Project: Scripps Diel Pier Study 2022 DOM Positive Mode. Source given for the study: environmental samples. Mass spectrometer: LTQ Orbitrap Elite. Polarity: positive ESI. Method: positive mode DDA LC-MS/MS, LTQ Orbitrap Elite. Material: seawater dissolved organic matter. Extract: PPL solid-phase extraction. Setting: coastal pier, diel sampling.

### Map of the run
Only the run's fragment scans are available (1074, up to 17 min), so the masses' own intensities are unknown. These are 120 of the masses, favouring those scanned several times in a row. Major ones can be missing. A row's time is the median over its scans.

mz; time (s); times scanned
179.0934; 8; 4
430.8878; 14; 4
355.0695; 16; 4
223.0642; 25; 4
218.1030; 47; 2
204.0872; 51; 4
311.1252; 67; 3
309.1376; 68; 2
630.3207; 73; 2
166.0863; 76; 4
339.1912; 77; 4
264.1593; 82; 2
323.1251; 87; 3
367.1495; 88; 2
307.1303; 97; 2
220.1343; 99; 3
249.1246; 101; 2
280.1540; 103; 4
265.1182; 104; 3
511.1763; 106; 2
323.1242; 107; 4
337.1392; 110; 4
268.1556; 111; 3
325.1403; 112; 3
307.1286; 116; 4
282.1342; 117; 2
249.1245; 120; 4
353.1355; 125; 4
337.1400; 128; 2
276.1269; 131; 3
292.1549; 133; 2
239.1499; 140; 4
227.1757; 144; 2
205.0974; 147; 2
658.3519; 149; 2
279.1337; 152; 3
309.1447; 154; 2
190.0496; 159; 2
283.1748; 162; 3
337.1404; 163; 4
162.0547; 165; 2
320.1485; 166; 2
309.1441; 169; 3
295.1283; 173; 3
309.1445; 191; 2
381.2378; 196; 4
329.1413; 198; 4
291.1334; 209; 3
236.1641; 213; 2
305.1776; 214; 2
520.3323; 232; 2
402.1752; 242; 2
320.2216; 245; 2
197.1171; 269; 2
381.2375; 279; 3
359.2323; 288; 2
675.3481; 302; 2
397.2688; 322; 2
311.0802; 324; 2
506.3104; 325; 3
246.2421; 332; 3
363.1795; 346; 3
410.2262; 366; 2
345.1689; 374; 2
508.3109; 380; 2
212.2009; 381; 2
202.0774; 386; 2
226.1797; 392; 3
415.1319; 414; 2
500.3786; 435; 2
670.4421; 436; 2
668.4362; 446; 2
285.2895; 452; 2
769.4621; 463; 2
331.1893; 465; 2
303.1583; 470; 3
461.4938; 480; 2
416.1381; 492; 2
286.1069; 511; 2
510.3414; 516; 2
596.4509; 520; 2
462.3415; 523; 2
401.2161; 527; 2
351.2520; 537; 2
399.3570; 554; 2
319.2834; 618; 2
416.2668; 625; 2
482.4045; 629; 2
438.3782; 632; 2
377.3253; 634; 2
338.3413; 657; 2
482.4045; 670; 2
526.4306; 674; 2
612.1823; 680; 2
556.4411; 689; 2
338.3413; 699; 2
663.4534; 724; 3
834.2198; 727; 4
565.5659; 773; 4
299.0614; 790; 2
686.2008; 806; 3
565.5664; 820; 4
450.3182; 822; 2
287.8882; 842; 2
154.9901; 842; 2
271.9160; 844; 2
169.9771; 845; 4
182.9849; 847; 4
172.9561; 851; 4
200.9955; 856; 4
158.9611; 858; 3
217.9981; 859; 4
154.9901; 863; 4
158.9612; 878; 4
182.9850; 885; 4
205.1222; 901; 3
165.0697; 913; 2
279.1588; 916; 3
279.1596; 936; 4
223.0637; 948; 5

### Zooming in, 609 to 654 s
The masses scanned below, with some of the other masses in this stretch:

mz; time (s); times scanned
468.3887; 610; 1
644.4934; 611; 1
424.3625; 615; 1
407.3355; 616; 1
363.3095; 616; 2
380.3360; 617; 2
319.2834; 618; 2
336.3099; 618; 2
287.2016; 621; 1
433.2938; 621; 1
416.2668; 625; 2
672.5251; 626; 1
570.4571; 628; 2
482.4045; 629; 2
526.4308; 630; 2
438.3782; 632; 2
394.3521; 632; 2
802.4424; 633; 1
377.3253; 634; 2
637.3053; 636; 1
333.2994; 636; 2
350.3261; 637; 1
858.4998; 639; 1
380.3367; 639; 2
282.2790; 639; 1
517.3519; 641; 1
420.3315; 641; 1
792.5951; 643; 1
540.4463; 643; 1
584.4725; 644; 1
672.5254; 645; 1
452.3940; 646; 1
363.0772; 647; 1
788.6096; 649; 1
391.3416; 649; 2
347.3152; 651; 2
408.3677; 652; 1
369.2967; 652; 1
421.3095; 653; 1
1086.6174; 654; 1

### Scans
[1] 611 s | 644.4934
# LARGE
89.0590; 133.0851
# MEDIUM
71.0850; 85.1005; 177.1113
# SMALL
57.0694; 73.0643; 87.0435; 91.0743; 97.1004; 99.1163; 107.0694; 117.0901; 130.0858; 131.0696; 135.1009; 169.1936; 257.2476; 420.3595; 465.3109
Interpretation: [M+NH4]+ of C32H66O11; a weak lead is CCCCCCCCCCCCOCCOCCOCCOCCOCCOCCOCCOCCOCCOCCO or something close to it. (p = 0.52). Likely class: Organooxygen compounds.
Peak formulas, by exact mass: 177.1113 = C8H17O4+; 133.0851 = C6H13O3+; 131.0696 = C6H11O3+; 117.0901 = C6H13O2+; 107.0694 = C4H11O3+; 89.0590 = C4H9O2+; 87.0435 = C4H7O2+; 85.1005 = C6H13+; 73.0643 = C4H9O+; 71.0850 = C5H11+; 57.0694 = C4H9+
Chance of each structure for C32H66O11 [M+NH4]+: CCCCCCCCCCCCOCCOCCOCCOCCOCCOCCOCCOCCOCCOCCO 32%; none of these 68%

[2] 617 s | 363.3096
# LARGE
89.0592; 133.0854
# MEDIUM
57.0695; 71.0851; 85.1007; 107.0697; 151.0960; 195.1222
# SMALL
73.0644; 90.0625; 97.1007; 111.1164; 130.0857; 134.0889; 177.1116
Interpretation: [M+H]+ of C20H42O5. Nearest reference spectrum 3,6,9,12-Tetraoxatetracosan-1-ol, OCCOCCOCCOCCOCCCCCCCCCCCC; the fit is partial, so an isomer is as likely. Chain, branch and double-bond positions are not determined.
Peak formulas, by exact mass: 195.1222 = C8H19O5+; 151.0960 = C6H15O4+; 111.1164 = C8H15+; 107.0697 = C4H11O3+; 97.1007 = C7H13+; 85.1007 = C6H13+; 73.0644 = C4H9O+; 71.0851 = C5H11+; 57.0695 = C4H9+

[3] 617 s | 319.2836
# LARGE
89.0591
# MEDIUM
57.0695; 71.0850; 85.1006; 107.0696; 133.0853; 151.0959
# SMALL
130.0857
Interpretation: Level 2: Triethylene Glycol Monododecyl Ether | C18H38O4 | [M+H]+ | CCCCCCCCCCCCOCCOCCOCCO Branching and double-bond position are not determined by this spectrum.
Peak formulas, by exact mass: 151.0959 = C6H15O4+; 107.0696 = C4H11O3+; 85.1006 = C6H13+; 71.0850 = C5H11+; 57.0695 = C4H9+

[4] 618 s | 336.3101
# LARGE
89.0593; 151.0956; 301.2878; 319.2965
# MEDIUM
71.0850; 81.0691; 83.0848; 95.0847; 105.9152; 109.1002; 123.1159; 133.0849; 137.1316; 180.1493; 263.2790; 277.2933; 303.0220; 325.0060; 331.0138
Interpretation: Comes out with scan 3, and together they fit one molecule, C18H38O4, as [M+H]+ there and [M+NH4]+ here. That would make the ion C18H42NO4+.
Peak formulas, by exact mass: 151.0956 = C6H15O4+; 137.1316 = C10H17+; 123.1159 = C9H15+; 109.1002 = C8H13+; 95.0847 = C7H11+; 83.0848 = C6H11+; 81.0691 = C6H9+; 71.0850 = C5H11+

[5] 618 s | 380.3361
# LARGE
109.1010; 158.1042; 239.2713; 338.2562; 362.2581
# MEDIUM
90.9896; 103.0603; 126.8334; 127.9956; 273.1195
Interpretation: Comes out with scan 2, and the two masses fit one molecule, C20H42O5, as [M+H]+ there and [M+NH4]+ here. The ion is then C20H46NO5+.

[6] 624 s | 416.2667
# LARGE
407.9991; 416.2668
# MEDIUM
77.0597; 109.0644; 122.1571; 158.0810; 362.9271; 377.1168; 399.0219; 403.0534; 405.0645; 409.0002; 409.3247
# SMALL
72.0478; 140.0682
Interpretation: Fragments with one fitting formula: 158.0810 C7H12NO3+, 109.0644 C7H9O+, 77.0597 C3H9O2+.

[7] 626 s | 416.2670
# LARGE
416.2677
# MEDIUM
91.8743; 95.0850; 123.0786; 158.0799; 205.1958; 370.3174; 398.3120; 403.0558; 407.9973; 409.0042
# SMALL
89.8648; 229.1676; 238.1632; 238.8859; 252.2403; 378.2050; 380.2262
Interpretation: Tentative composition C18H42NO7S+. This ion alone may not settle the call.

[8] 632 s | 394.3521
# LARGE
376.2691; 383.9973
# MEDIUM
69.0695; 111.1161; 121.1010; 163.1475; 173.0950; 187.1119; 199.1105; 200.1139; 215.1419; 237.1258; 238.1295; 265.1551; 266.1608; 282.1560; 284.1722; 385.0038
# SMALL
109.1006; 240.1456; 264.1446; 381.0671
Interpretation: Fragments with one fitting formula: 163.1475 C12H19+, 121.1010 C9H13+, 111.1161 C8H15+, 109.1006 C8H13+, 69.0695 C5H9+.

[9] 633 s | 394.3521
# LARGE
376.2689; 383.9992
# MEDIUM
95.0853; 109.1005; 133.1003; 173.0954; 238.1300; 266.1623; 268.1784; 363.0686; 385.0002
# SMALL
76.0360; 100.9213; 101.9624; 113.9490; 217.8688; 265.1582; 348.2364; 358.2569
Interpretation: Fragments with one fitting formula: 133.1003 C10H13+, 109.1005 C8H13+, 95.0853 C7H11+.

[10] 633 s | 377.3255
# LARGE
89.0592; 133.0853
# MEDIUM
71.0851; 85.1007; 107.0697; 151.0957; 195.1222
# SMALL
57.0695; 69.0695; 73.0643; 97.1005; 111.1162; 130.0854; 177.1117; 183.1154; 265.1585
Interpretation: [M+H]+ of C21H44O5; a weak lead is 2-[2-[2-(2-tridecoxyethoxy)ethoxy]ethoxy]ethanol, CCCCCCCCCCCCCOCCOCCOCCOCCO or something close to it. (p = 0.58).
Peak formulas, by exact mass: 195.1222 = C8H19O5+; 151.0957 = C6H15O4+; 107.0697 = C4H11O3+; 85.1007 = C6H13+; 71.0851 = C5H11+; 57.0695 = C4H9+

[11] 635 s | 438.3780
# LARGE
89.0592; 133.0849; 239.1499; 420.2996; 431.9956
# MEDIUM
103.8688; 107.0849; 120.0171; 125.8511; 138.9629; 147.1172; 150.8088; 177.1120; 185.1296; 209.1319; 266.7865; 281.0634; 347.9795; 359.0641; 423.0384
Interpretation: Tentative composition C23H52NO6+.

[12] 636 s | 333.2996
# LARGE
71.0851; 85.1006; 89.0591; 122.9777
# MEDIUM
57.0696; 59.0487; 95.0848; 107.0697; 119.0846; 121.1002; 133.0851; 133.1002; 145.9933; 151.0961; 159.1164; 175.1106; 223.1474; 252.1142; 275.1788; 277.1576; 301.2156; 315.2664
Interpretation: [M+H]+ of C19H40O4; a weak lead is 2-[2-(2-tridecoxyethoxy)ethoxy]ethanol, CCCCCCCCCCCCCOCCOCCOCCO or something close to it. This scan alone may not settle the call. (p = 0.55).
Peak formulas, by exact mass: 151.0961 = C6H15O4+; 133.1002 = C10H13+; 121.1002 = C9H13+; 119.0846 = C9H11+; 107.0697 = C4H11O3+; 95.0848 = C7H11+; 85.1006 = C6H13+; 71.0851 = C5H11+; 59.0487 = C3H7O+; 57.0696 = C4H9+

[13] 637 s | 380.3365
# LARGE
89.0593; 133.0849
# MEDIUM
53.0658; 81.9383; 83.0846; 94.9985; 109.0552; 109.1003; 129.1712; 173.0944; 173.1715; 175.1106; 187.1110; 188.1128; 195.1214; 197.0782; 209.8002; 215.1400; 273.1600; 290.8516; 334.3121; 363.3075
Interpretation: [M+NH4]+ of C20H42O5; probably 3,6,9,12-Tetraoxatetracosan-1-ol, CCCCCCCCCCCCOCCOCCOCCOCCO or a near isomer.

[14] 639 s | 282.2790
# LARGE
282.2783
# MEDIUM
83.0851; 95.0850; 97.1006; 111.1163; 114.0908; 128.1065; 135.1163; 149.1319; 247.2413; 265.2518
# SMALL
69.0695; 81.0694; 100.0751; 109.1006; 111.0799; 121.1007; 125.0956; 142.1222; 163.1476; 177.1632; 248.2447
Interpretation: Tentatively the lipid FA 18:1 amide (C18H35NO, [M+H]+). (p = 0.52).
Peak formulas, by exact mass: 282.2783 = precursor; 265.2518 = C18H33O+ loss of NH3; 247.2413 = C18H31+ loss of H2O + NH3; 149.1319 = C11H17+; 142.1222 = C8H16NO+; 135.1163 = C10H15+; 128.1065 = C7H14NO+; 125.0956 = C8H13O+; 121.1007 = C9H13+; 114.0908 = C6H12NO+; 111.1163 = C8H15+; 111.0799 = C7H11O+; 109.1006 = C8H13+; 100.0751 = C5H10NO+; 97.1006 = C7H13+; 95.0850 = C7H11+; 83.0851 = C6H11+; 81.0694 = C6H9+; 69.0695 = C5H9+

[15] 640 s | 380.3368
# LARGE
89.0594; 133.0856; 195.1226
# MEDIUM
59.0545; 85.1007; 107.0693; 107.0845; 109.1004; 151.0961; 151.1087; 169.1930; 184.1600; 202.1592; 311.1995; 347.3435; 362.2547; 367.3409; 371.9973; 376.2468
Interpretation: [M+NH4]+ of C20H42O5; probably 3,6,9,12-Tetraoxatetracosan-1-ol, CCCCCCCCCCCCOCCOCCOCCOCCO or a near isomer. (p = 0.77). Likely class: Organooxygen compounds.
Peak formulas, by exact mass: 195.1226 = C8H19O5+; 151.0961 = C6H15O4+; 109.1004 = C8H13+; 107.0845 = C8H11+; 107.0693 = C4H11O3+; 85.1007 = C6H13+

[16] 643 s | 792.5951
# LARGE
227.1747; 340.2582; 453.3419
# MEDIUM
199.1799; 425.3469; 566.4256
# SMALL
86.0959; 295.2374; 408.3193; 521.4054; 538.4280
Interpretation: Tentative composition C42H78N7O7+. (p = 0.61).
Peak formulas, by exact mass: 566.4256 = C30H56N5O5+; 453.3419 = C24H45N4O4+; 425.3469 = C23H45N4O3+; 408.3193 = C23H42N3O3+; 340.2582 = C18H34N3O3+; 295.2374 = C17H31N2O2+; 227.1747 = C12H23N2O2+; 199.1799 = C11H23N2O+; 86.0959 = C5H12N+
Chance of each structure for C42H77N7O7 [M+H]+: CC(C)CC1NC(=O)C(CC(C)C)NC(=O)C(CC(C)C)NC(=O)C(CC(C)C)NC(=O)C(CC(C)C)NC(=O)C(CC(C)C)NC(=O)C(CC(C)C)NC1=O (in silico) 14%; none of these 86%

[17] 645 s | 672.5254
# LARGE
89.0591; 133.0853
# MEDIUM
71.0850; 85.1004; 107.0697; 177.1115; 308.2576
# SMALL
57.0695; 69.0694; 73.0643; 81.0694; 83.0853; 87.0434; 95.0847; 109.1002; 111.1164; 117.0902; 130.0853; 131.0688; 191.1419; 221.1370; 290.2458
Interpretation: [M+NH4]+ of C34H70O11; a weak lead is CCCCCCCCCCCCCCOCCOCCOCCOCCOCCOCCOCCOCCOCCOCCO or something close to it. (p = 0.51). Likely class: Organooxygen compounds.
Peak formulas, by exact mass: 308.2576 = C19H34NO2+; 290.2458 = C19H32NO+; 221.1370 = C10H21O5+; 191.1419 = C13H19O+; 177.1115 = C8H17O4+; 133.0853 = C6H13O3+; 131.0688 = C6H11O3+; 117.0902 = C6H13O2+; 109.1002 = C8H13+; 107.0697 = C4H11O3+; 95.0847 = C7H11+; 89.0591 = C4H9O2+; 87.0434 = C4H7O2+; 85.1004 = C6H13+; 73.0643 = C4H9O+; 71.0850 = C5H11+; 69.0694 = C5H9+; 57.0695 = C4H9+
Chance of each structure for C34H70O11 [M+NH4]+: CCCCCCCCCCCCCCOCCOCCOCCOCCOCCOCCOCCOCCOCCOCCO 38%; CCCCCCCCOCCOCCOCCOCCOCCOCCOCCOCCOCCOCCOCCCCCC 16%; CCCCCCCOCCOCCOCCOCCOCCOCCOCCOCCOCCOCCOCCCCCCC 4%; none of these 42%

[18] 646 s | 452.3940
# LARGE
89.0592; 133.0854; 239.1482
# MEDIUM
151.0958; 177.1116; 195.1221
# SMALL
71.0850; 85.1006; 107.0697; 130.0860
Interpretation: [M+NH4]+ of C24H50O6; a weak lead is CCCCCCCCCCCCCCOCCOCCOCCOCCOCCO or something close to it. (p = 0.66). Likely class: Organooxygen compounds.
Peak formulas, by exact mass: 239.1482 = C10H23O6+; 195.1221 = C8H19O5+; 151.0958 = C6H15O4+; 107.0697 = C4H11O3+

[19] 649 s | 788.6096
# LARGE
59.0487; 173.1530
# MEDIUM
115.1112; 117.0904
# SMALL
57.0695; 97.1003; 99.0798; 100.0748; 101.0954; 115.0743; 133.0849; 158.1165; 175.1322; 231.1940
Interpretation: C40H86NO13+; most likely C40H82O13 as [M+NH4]+. No structure assigned. (p = 0.87). Likely class: Organooxygen compounds.
Peak formulas, by exact mass: 173.1530 = C10H21O2+; 117.0904 = C6H13O2+; 115.1112 = C7H15O+; 101.0954 = C6H13O+; 59.0487 = C3H7O+; 57.0695 = C4H9+
Chance of each structure for C40H82O13 [M+NH4]+: CCCCOCC(C)OCC(C)OCC(C)OCC(C)OCC(C)OCC(C)OCC(C)OCC(C)OCC(C)OCC(C)OCC(C)OCC(C)O 40%; CCCCOC(C)COC(C)COC(C)COC(C)COC(C)COC(C)COC(C)COC(C)COC(C)COC(C)COC(C)COC(C)CO 26%; none of these 34%

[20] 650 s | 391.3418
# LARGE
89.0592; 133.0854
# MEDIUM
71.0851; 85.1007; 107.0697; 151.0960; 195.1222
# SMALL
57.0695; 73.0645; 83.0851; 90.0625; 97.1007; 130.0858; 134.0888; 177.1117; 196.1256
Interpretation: [M+H]+ of C22H46O5; a weak lead is 2-[2-[2-(2-tetradecoxyethoxy)ethoxy]ethoxy]ethanol, CCCCCCCCCCCCCCOCCOCCOCCOCCO or something close to it. (p = 0.64). Likely class: Organooxygen compounds.
Peak formulas, by exact mass: 195.1222 = C8H19O5+; 151.0960 = C6H15O4+; 107.0697 = C4H11O3+; 85.1007 = C6H13+; 71.0851 = C5H11+; 57.0695 = C4H9+

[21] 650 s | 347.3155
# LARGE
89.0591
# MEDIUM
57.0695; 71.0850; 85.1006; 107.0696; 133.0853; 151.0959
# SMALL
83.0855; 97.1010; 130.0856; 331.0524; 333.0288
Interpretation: [M+H]+ of C20H42O4; probably 2-[2-(2-tetradecoxyethoxy)ethoxy]ethanol, CCCCCCCCCCCCCCOCCOCCOCCO or a near isomer. (p = 0.71). Likely class: Organooxygen compounds.
Peak formulas, by exact mass: 151.0959 = C6H15O4+; 107.0696 = C4H11O3+; 85.1006 = C6H13+; 71.0850 = C5H11+; 57.0695 = C4H9+

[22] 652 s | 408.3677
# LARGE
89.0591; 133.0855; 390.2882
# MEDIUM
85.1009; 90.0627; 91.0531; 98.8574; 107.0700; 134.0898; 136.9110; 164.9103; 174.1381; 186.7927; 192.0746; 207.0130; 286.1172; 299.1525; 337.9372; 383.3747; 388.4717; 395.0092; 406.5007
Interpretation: Elutes with scan 20, and the two masses fit one molecule, C22H46O5, as [M+H]+ there and [M+NH4]+ here. That would make the ion C22H50NO5+.

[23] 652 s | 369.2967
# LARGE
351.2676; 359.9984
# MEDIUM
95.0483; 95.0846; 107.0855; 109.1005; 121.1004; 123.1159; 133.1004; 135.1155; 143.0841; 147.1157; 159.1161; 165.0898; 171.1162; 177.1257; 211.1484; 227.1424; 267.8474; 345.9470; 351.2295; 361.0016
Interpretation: Comes out with scan 21, and together they fit one molecule, C20H42O4, as [M+H]+ there and [M+Na]+ here. So this ion is probably C20H42NaO4+.

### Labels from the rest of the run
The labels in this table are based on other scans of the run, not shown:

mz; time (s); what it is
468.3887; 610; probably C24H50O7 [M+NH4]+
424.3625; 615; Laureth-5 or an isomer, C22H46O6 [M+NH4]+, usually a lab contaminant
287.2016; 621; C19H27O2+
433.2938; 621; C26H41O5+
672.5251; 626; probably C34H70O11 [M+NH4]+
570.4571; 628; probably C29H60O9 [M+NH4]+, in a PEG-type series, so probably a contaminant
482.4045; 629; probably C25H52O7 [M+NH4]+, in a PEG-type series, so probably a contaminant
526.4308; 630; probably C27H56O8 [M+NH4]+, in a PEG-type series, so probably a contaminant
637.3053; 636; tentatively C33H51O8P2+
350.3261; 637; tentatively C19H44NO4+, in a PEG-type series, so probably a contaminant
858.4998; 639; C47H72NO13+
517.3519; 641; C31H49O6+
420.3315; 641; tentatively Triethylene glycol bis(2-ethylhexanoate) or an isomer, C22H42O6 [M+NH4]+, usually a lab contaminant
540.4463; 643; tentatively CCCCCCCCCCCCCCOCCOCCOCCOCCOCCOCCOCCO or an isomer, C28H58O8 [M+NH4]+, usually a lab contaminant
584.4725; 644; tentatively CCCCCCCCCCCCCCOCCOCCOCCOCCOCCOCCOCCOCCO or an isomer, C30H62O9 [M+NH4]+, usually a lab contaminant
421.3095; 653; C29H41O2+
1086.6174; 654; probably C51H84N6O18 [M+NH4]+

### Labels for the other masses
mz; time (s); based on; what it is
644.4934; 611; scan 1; tentatively CCCCCCCCCCCCOCCOCCOCCOCCOCCOCCOCCOCCOCCOCCO or an isomer, C32H66O11 [M+NH4]+, usually a lab contaminant
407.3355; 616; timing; probably [M+H]+ of the molecule that gives 424.3625 (Laureth-5 or an isomer), usually a lab contaminant
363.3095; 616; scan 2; tentatively 3,6,9,12-Tetraoxatetracosan-1-ol or an isomer, C20H42O5 [M+H]+, usually a lab contaminant
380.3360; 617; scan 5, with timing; probably [M+NH4]+ of the molecule that gives 363.3095 (tentatively 3,6,9,12-Tetraoxatetracosan-1-ol or an isomer), usually a lab contaminant
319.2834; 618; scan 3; putatively Triethylene Glycol Monododecyl Ether or an isomer, C18H38O4 [M+H]+, usually a lab contaminant
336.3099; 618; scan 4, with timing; probably [M+NH4]+ of the molecule that gives 319.2834 (putatively Triethylene Glycol Monododecyl Ether or an isomer), usually a lab contaminant
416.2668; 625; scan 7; tentatively C18H42NO7S+
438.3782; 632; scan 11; tentatively C23H52NO6+, in a PEG-type series, so probably a contaminant
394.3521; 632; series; likely an ethoxylated polymer, one of a series with steps of C2H4O
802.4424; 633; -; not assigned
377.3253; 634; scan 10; tentatively 2-[2-[2-(2-tridecoxyethoxy)ethoxy]ethoxy]ethanol or an isomer, C21H44O5 [M+H]+, usually a lab contaminant
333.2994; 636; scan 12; tentatively 2-[2-(2-tridecoxyethoxy)ethoxy]ethanol or an isomer, C19H40O4 [M+H]+, usually a lab contaminant
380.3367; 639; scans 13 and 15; likely 3,6,9,12-Tetraoxatetracosan-1-ol or an isomer, C20H42O5 [M+NH4]+, usually a lab contaminant
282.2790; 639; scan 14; tentatively FA 18:1 amide, C18H35NO [M+H]+, usually a lab contaminant
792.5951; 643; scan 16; tentatively C42H78N7O7+
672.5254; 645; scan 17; tentatively CCCCCCCCCCCCCCOCCOCCOCCOCCOCCOCCOCCOCCOCCOCCO or an isomer, C34H70O11 [M+NH4]+, usually a lab contaminant
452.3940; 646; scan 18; tentatively CCCCCCCCCCCCCCOCCOCCOCCOCCOCCO or an isomer, C24H50O6 [M+NH4]+, usually a lab contaminant
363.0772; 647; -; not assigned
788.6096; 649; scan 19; probably C40H82O13 [M+NH4]+
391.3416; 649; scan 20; tentatively 2-[2-[2-(2-tetradecoxyethoxy)ethoxy]ethoxy]ethanol or an isomer, C22H46O5 [M+H]+, usually a lab contaminant
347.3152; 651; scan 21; likely 2-[2-(2-tetradecoxyethoxy)ethoxy]ethanol or an isomer, C20H42O4 [M+H]+, usually a lab contaminant
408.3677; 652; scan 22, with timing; probably [M+NH4]+ of the molecule that gives 391.3416 (C22H46O5), usually a lab contaminant
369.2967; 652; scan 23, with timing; probably [M+Na]+ of the molecule that gives 347.3152 (likely 2-[2-(2-tetradecoxyethoxy)ethoxy]ethanol or an isomer), usually a lab contaminant

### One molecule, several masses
- At 615 s, 2 masses probably come from one molecule, Laureth-5 or an isomer (C22H46O6), usually a lab contaminant: 424.3625 [M+NH4]+ and 407.3355 [M+H]+.
- At 616 s, 2 masses probably come from one molecule, tentatively 3,6,9,12-Tetraoxatetracosan-1-ol or an isomer (C20H42O5), usually a lab contaminant: 363.3095 [M+H]+ and 380.3360 [M+NH4]+.
- At 618 s, 2 masses probably come from one molecule, putatively Triethylene Glycol Monododecyl Ether or an isomer (C18H38O4), usually a lab contaminant: 319.2834 [M+H]+ and 336.3099 [M+NH4]+.
- At 649 s, 2 masses probably come from one molecule, tentatively 2-[2-[2-(2-tetradecoxyethoxy)ethoxy]ethoxy]ethanol or an isomer (C22H46O5), usually a lab contaminant: 391.3416 [M+H]+ and 408.3677 [M+NH4]+.
- At 651 s, 2 masses probably come from one molecule, likely 2-[2-(2-tetradecoxyethoxy)ethoxy]ethanol or an isomer (C20H42O4), usually a lab contaminant: 347.3152 [M+H]+ and 369.2967 [M+Na]+.